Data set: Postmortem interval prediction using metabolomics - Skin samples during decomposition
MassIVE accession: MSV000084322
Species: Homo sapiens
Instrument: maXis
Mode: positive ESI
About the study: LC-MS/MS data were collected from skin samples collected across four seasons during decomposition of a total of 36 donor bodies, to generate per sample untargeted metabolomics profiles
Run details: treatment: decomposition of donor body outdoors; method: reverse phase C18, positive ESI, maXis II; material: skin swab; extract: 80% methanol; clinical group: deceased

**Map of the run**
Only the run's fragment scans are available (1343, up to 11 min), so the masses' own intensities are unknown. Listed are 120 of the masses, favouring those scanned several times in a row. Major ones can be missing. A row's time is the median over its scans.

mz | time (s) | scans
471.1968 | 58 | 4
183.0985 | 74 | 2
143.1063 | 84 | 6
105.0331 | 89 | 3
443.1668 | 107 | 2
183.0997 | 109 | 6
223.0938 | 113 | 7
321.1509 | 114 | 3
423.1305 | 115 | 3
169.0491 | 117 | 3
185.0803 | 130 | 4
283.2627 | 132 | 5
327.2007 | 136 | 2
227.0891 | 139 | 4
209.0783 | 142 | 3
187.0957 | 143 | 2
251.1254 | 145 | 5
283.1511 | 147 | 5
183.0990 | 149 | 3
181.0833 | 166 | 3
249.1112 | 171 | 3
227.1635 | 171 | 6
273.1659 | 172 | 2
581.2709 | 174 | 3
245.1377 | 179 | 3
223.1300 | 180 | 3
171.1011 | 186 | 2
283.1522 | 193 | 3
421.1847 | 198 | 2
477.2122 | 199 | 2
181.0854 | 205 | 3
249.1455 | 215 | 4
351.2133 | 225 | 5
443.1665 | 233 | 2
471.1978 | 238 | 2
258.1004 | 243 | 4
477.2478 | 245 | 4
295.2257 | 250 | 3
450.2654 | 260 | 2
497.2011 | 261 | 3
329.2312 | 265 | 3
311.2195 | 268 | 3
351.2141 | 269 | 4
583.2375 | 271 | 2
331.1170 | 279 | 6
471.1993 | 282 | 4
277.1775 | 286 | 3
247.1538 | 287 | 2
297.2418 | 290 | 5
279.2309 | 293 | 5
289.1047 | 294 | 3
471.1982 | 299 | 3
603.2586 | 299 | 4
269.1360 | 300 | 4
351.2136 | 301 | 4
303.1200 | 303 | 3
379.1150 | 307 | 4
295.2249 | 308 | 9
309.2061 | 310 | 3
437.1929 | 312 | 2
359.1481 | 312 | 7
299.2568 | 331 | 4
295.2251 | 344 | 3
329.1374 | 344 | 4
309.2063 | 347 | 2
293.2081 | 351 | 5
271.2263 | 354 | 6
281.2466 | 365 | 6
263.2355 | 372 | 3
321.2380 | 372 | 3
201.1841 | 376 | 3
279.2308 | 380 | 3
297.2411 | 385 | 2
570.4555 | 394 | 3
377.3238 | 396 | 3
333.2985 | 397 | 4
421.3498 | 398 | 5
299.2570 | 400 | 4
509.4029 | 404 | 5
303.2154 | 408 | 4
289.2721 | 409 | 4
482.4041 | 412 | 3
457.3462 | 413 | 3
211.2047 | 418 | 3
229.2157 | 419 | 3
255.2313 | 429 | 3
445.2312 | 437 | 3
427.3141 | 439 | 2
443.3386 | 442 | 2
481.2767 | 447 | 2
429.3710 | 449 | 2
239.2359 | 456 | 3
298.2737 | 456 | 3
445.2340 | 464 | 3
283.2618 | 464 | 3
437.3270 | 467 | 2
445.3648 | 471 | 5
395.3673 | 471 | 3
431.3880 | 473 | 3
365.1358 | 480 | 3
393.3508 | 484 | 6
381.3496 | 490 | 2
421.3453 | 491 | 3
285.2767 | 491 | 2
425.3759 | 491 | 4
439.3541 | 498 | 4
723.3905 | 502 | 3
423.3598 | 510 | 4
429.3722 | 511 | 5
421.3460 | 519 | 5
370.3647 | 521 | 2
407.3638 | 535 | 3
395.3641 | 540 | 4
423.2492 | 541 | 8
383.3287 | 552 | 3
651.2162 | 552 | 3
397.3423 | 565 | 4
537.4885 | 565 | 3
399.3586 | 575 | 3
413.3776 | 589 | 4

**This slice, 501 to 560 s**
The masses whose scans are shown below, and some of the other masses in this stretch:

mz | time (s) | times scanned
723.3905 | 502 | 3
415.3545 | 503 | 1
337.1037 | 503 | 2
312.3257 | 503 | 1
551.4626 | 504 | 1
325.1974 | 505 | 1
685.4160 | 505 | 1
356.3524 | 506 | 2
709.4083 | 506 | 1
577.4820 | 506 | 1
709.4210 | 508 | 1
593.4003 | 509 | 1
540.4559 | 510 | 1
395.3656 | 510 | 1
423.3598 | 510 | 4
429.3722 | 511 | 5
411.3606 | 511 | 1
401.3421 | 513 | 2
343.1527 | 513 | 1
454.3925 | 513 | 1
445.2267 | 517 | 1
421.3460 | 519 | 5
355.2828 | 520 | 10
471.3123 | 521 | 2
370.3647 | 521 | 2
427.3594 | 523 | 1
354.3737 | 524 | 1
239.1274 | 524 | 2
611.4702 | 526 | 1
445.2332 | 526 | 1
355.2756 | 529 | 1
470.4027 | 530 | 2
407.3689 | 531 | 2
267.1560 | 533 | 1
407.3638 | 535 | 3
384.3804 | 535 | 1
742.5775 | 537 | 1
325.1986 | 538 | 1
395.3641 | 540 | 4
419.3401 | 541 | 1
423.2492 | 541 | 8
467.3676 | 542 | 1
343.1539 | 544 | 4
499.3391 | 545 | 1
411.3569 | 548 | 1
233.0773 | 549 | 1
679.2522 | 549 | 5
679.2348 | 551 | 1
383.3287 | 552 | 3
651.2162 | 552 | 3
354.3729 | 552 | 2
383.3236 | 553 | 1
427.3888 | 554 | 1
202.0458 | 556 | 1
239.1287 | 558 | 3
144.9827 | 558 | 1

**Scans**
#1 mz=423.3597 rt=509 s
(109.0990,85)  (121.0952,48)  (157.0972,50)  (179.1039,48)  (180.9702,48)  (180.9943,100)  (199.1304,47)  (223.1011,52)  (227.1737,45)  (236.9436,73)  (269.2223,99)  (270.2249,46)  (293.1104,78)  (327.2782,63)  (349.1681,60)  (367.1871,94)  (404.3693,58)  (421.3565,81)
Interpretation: Ion formula probably C30H47O+. A better scan would help confirm this. Some main peaks are unassigned, so the spectrum may be mixed.

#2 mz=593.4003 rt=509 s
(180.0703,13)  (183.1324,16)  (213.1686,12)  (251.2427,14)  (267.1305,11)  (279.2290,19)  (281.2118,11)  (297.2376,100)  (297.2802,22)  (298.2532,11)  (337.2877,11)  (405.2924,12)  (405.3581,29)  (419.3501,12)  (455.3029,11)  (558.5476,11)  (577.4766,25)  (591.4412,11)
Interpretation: Unassigned.

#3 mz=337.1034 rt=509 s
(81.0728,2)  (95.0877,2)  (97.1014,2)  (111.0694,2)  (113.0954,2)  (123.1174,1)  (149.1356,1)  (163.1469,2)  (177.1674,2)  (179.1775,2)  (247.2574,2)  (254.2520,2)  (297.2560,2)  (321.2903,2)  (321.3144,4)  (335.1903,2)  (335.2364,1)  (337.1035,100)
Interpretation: Ion formula probably C18H18NaO5+. This ion alone may not settle the call.

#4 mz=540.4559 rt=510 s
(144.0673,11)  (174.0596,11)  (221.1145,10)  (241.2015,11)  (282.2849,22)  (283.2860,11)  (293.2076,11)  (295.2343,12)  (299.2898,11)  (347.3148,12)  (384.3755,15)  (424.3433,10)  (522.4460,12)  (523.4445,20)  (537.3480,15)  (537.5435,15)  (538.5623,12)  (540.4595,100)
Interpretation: Precursor loses H2O to 522.4460.

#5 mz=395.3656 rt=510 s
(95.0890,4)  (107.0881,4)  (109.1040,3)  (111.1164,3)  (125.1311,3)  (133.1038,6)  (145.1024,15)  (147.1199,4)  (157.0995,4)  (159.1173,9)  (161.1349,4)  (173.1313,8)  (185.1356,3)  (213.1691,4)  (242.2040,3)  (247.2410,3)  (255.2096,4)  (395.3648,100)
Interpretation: Ion formula probably C29H47+. A better scan would help confirm this. (p = 0.87).
Peaks:
395.3648 precursor
255.2096 C19H27+ (loss of C10H20)
247.2410 C18H31+ (loss of C11H16)
173.1313 C13H17+
159.1173 C12H15+
157.0995 C12H13+
145.1024 C11H13+
125.1311 C9H17+
111.1164 C8H15+

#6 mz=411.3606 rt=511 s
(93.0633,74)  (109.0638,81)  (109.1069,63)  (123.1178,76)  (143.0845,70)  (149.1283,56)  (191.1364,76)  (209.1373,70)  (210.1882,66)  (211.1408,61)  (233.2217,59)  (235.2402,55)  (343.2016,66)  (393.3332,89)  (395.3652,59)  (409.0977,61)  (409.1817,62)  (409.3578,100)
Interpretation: Ion formula probably C29H47O+. This ion alone may not settle the call. Some main peaks are unassigned, so the spectrum may be mixed.

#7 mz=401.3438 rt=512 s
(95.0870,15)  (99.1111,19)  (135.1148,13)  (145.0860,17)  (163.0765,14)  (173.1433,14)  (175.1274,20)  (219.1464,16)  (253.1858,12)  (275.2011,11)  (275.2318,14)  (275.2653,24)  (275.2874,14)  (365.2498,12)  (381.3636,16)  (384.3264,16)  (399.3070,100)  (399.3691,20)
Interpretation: Ion formula probably C27H45O2+. A better scan would help confirm this.

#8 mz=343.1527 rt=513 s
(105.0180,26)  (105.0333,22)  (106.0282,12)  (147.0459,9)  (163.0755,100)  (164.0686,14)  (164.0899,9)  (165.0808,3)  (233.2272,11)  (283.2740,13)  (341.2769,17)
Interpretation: [M+H]+ of C20H22O5; best candidate, uncertain: Di(propylene glycol) dibenzoate, CC(COCC(C)OC(=O)c1ccccc1)OC(=O)c1ccccc1. A better scan would help confirm this. (p = 0.69).
Possible structures for C20H22O5 [M+H]+ (probability):
Di(propylene glycol) dibenzoate, CC(COCC(C)OC(=O)c1ccccc1)OC(=O)c1ccccc1 0.69
3-(2-benzoyloxypropoxy)propyl benzoate, CC(COCCCOC(=O)c1ccccc1)OC(=O)c1ccccc1 0.04
2-(2-benzoyloxypropoxy)propyl benzoate, CC(COC(=O)c1ccccc1)OCC(C)OC(=O)c1ccccc1 0.03
other 0.24
Peaks:
163.0755 C10H11O2+ (loss of C10H12O3)
147.0459 C9H7O2+ (loss of C11H16O3)
105.0333 C7H5O+
105.0180 C3H5O4+

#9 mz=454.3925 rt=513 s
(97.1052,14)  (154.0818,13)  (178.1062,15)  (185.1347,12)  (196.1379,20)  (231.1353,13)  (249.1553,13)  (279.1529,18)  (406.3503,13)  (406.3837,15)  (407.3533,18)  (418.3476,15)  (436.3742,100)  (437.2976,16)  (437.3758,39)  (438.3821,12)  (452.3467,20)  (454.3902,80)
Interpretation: Ion formula probably C27H52NO4+. A better scan would help confirm this.

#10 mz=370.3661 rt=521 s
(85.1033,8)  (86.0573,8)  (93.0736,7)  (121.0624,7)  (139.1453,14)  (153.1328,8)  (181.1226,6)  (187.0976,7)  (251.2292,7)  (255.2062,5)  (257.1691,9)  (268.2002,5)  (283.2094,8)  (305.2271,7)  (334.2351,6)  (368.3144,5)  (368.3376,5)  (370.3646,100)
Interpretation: Ion formula probably C23H48NO2+. A better scan would help confirm this.

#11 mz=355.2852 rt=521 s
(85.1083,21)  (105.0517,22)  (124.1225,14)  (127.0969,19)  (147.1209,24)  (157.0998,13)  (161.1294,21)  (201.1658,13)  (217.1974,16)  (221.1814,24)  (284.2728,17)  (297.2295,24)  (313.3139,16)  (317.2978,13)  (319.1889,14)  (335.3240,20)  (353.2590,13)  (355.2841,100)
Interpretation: Ion formula probably C21H39O4+. A better scan would help confirm this.

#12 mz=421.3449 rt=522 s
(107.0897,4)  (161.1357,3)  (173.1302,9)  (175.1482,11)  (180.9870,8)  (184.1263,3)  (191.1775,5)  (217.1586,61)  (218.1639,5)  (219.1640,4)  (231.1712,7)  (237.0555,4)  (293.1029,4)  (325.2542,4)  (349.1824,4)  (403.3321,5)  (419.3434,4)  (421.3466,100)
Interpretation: Ion formula probably C30H45O+. (p = 0.54).
Peaks:
403.3321 C30H43+ (loss of H2O)
325.2542 C23H33O+ (loss of C7H12)
217.1586 C15H21O+
191.1775 C14H23+
175.1482 C13H19+

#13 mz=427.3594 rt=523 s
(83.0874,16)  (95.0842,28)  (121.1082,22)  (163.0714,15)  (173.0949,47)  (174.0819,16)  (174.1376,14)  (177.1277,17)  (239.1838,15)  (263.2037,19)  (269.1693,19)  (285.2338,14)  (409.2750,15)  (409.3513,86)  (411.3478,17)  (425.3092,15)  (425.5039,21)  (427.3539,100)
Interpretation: Ion formula probably C29H47O2+. A better scan would help confirm this.

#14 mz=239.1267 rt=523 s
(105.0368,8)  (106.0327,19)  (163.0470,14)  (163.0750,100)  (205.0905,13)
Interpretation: Ion C13H19O4+, likely [M+H]+ of C13H18O4; structure open. (p = 0.93). Class: Benzene and substituted derivatives. A better scan would help confirm this.
Possible structures for C13H18O4 [M+H]+ (probability):
1-(2-hydroxypropoxy)propan-2-yl benzoate, CC(O)COCC(C)OC(=O)c1ccccc1 0.17
1-(1-hydroxypropan-2-yloxy)propan-2-yl benzoate, CC(CO)OCC(C)OC(=O)c1ccccc1 0.08
2-(2-hydroxypropoxy)propyl benzoate, CC(O)COC(C)COC(=O)c1ccccc1 0.08
3-(3-hydroxypropoxy)propyl benzoate, O=C(OCCCOCCCO)c1ccccc1 0.05
2-(1-hydroxypropan-2-yloxy)propyl benzoate, CC(CO)OC(C)COC(=O)c1ccccc1 0.04
other 0.58
Peaks:
163.0750 C10H11O2+ (loss of C3H8O2)

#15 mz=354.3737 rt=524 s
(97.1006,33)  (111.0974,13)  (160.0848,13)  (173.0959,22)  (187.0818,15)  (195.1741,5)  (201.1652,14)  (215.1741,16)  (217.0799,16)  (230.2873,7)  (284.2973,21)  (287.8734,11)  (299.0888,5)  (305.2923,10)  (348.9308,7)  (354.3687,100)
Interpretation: Fragments with one fitting formula: 97.1006 C7H13+. Candidate ion formulas, none certain: C23H48NO+, score 0.15.

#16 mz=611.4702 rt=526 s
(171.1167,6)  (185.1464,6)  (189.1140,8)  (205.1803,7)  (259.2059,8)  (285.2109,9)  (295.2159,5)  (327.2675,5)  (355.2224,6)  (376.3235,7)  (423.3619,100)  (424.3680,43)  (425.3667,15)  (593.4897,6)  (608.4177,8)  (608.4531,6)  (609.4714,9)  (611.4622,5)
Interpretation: Ion C39H63O5+, likely [M+H]+ of C39H62O5; structure open. A better scan would help confirm this. (p = 0.80).
Peaks:
611.4622 precursor
423.3619 C30H47O+ (loss of C9H16O4)
327.2675 C23H35O+
259.2059 C18H27O+
205.1803 C11H25O3+
189.1140 C9H17O4+
171.1167 C13H15+

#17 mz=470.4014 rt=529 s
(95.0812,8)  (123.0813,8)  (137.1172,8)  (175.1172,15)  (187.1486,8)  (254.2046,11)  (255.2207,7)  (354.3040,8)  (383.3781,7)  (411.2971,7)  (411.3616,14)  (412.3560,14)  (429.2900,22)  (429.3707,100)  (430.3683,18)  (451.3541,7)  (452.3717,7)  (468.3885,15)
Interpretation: Candidate ion formulas, none certain: C31H52NO2+, score 0.15.

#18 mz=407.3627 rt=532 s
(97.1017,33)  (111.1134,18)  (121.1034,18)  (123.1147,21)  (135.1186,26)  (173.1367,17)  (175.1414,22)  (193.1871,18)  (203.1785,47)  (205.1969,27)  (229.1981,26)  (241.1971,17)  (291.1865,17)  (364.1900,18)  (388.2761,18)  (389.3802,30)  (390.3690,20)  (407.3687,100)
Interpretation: Fragments with one fitting formula: 135.1186 C10H15+, 97.1017 C7H13+.

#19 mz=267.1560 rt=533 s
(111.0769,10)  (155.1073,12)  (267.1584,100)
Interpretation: Ion formula probably C15H23O4+. A better scan would help confirm this. (p = 0.70).
Possible structures for C15H22O4 [M+H]+ (probability):
2,4-dihydroxy-3-(6-methylheptyl)benzoic acid, CC(C)CCCCCc1c(O)ccc(C(=O)O)c1O 0.07
Sambucinol, CC1=CC23OC4C(O)CC(C)(C4(CO)O2)C3(C)CC1 0.03
other 0.90
Peaks:
267.1584 precursor
155.1073 C9H15O2+ (loss of C6H8O2)

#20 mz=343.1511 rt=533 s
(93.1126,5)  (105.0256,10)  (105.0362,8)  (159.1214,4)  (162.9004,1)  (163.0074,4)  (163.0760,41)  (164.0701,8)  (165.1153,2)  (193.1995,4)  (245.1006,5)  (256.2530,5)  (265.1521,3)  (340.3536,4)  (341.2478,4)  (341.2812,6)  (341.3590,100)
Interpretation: The ion is C20H23O5+. A better scan would help confirm this. Some main peaks are unassigned, so the spectrum may be mixed.

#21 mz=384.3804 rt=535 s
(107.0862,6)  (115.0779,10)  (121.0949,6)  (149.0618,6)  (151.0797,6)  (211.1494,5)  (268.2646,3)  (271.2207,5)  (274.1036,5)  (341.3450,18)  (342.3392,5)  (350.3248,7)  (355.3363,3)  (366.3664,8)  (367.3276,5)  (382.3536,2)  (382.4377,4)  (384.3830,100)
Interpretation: Ion formula probably C24H50NO2+. A better scan would help confirm this.

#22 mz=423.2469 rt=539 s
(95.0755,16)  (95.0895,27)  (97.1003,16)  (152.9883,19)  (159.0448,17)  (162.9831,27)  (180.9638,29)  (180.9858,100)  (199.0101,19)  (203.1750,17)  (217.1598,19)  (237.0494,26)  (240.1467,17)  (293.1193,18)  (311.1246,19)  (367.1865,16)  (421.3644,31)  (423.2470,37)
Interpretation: Ion formula probably C20H40O7P+. A better scan would help confirm this. Some main peaks are unassigned, so the spectrum may be mixed.

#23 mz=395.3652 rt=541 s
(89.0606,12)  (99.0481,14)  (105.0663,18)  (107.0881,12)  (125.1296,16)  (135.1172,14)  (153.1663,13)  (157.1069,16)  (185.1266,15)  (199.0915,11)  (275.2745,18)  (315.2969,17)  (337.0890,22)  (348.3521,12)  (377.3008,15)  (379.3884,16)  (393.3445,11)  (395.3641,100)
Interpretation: Ion formula probably C29H47+. A better scan would help confirm this. Some main peaks are unassigned, so the spectrum may be mixed.

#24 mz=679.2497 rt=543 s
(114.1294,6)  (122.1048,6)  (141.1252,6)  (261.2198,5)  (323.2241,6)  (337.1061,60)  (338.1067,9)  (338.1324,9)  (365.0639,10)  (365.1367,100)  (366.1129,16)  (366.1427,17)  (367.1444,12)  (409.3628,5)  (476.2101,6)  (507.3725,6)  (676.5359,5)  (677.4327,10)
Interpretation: Fragments with one fitting formula: 114.1294 C7H16N+.

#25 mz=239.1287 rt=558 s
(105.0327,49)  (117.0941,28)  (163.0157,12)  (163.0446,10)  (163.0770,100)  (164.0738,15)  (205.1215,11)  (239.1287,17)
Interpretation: Ion C13H19O4+, likely [M+H]+ of C13H18O4; structure open. (p = 0.97). Class: Benzene and substituted derivatives.
Peaks:
239.1287 precursor
163.0770 C10H11O2+ (loss of C3H8O2)
105.0327 C7H5O+ (loss of C6H14O3)

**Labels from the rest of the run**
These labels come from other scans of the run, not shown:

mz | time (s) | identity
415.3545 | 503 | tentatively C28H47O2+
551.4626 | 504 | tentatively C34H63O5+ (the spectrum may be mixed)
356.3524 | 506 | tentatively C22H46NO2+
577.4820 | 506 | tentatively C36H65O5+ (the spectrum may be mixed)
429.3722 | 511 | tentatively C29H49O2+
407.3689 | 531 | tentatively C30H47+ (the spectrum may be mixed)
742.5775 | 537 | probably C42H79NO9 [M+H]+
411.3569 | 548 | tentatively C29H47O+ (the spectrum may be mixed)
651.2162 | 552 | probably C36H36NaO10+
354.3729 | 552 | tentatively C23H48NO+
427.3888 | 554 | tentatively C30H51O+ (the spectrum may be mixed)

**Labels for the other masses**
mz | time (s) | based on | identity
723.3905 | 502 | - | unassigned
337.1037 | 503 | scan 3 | tentatively C18H18NaO5+
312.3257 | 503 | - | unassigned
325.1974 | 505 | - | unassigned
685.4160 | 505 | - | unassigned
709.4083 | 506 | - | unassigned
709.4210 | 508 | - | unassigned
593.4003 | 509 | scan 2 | unassigned
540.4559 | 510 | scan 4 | unassigned
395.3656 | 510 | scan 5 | tentatively C29H47+
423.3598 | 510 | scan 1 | tentatively C30H47O+ (the spectrum may be mixed)
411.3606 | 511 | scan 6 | tentatively C29H47O+ (the spectrum may be mixed)
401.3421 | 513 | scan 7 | tentatively C27H45O2+
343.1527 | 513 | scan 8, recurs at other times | tentatively Di(propylene glycol) dibenzoate, C20H22O5 [M+H]+, usually a lab contaminant (perhaps background, or a peak's tail)
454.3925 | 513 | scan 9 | tentatively C27H52NO4+
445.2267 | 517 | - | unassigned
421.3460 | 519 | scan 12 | tentatively C30H45O+
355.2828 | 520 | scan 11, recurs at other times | tentatively C21H39O4+ (perhaps background, or a peak's tail)
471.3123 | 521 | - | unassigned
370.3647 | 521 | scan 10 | tentatively C23H48NO2+
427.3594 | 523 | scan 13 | tentatively C29H47O2+
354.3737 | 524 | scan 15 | unassigned
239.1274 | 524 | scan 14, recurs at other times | probably C13H18O4 [M+H]+ (perhaps background, or a peak's tail)
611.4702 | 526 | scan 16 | probably C39H62O5 [M+H]+
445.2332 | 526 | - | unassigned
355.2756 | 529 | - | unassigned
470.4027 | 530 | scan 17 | unassigned
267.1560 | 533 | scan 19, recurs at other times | tentatively C15H23O4+ (perhaps background, or a peak's tail)
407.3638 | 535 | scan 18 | unassigned
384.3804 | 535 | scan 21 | tentatively C24H50NO2+
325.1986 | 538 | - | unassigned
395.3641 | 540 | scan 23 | tentatively C29H47+ (the spectrum may be mixed)
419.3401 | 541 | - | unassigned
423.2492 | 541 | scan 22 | tentatively C20H40O7P+ (the spectrum may be mixed)
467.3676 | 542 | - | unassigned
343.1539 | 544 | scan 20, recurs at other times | probably C20H23O5+ (the spectrum may be mixed) (perhaps background, or a peak's tail)
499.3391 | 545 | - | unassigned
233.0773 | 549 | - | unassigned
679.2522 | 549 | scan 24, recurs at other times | unassigned (perhaps background, or a peak's tail)
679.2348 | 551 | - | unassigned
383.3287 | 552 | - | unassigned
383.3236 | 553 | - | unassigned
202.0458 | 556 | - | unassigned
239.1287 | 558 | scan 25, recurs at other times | probably C13H18O4 [M+H]+ (perhaps background, or a peak's tail)
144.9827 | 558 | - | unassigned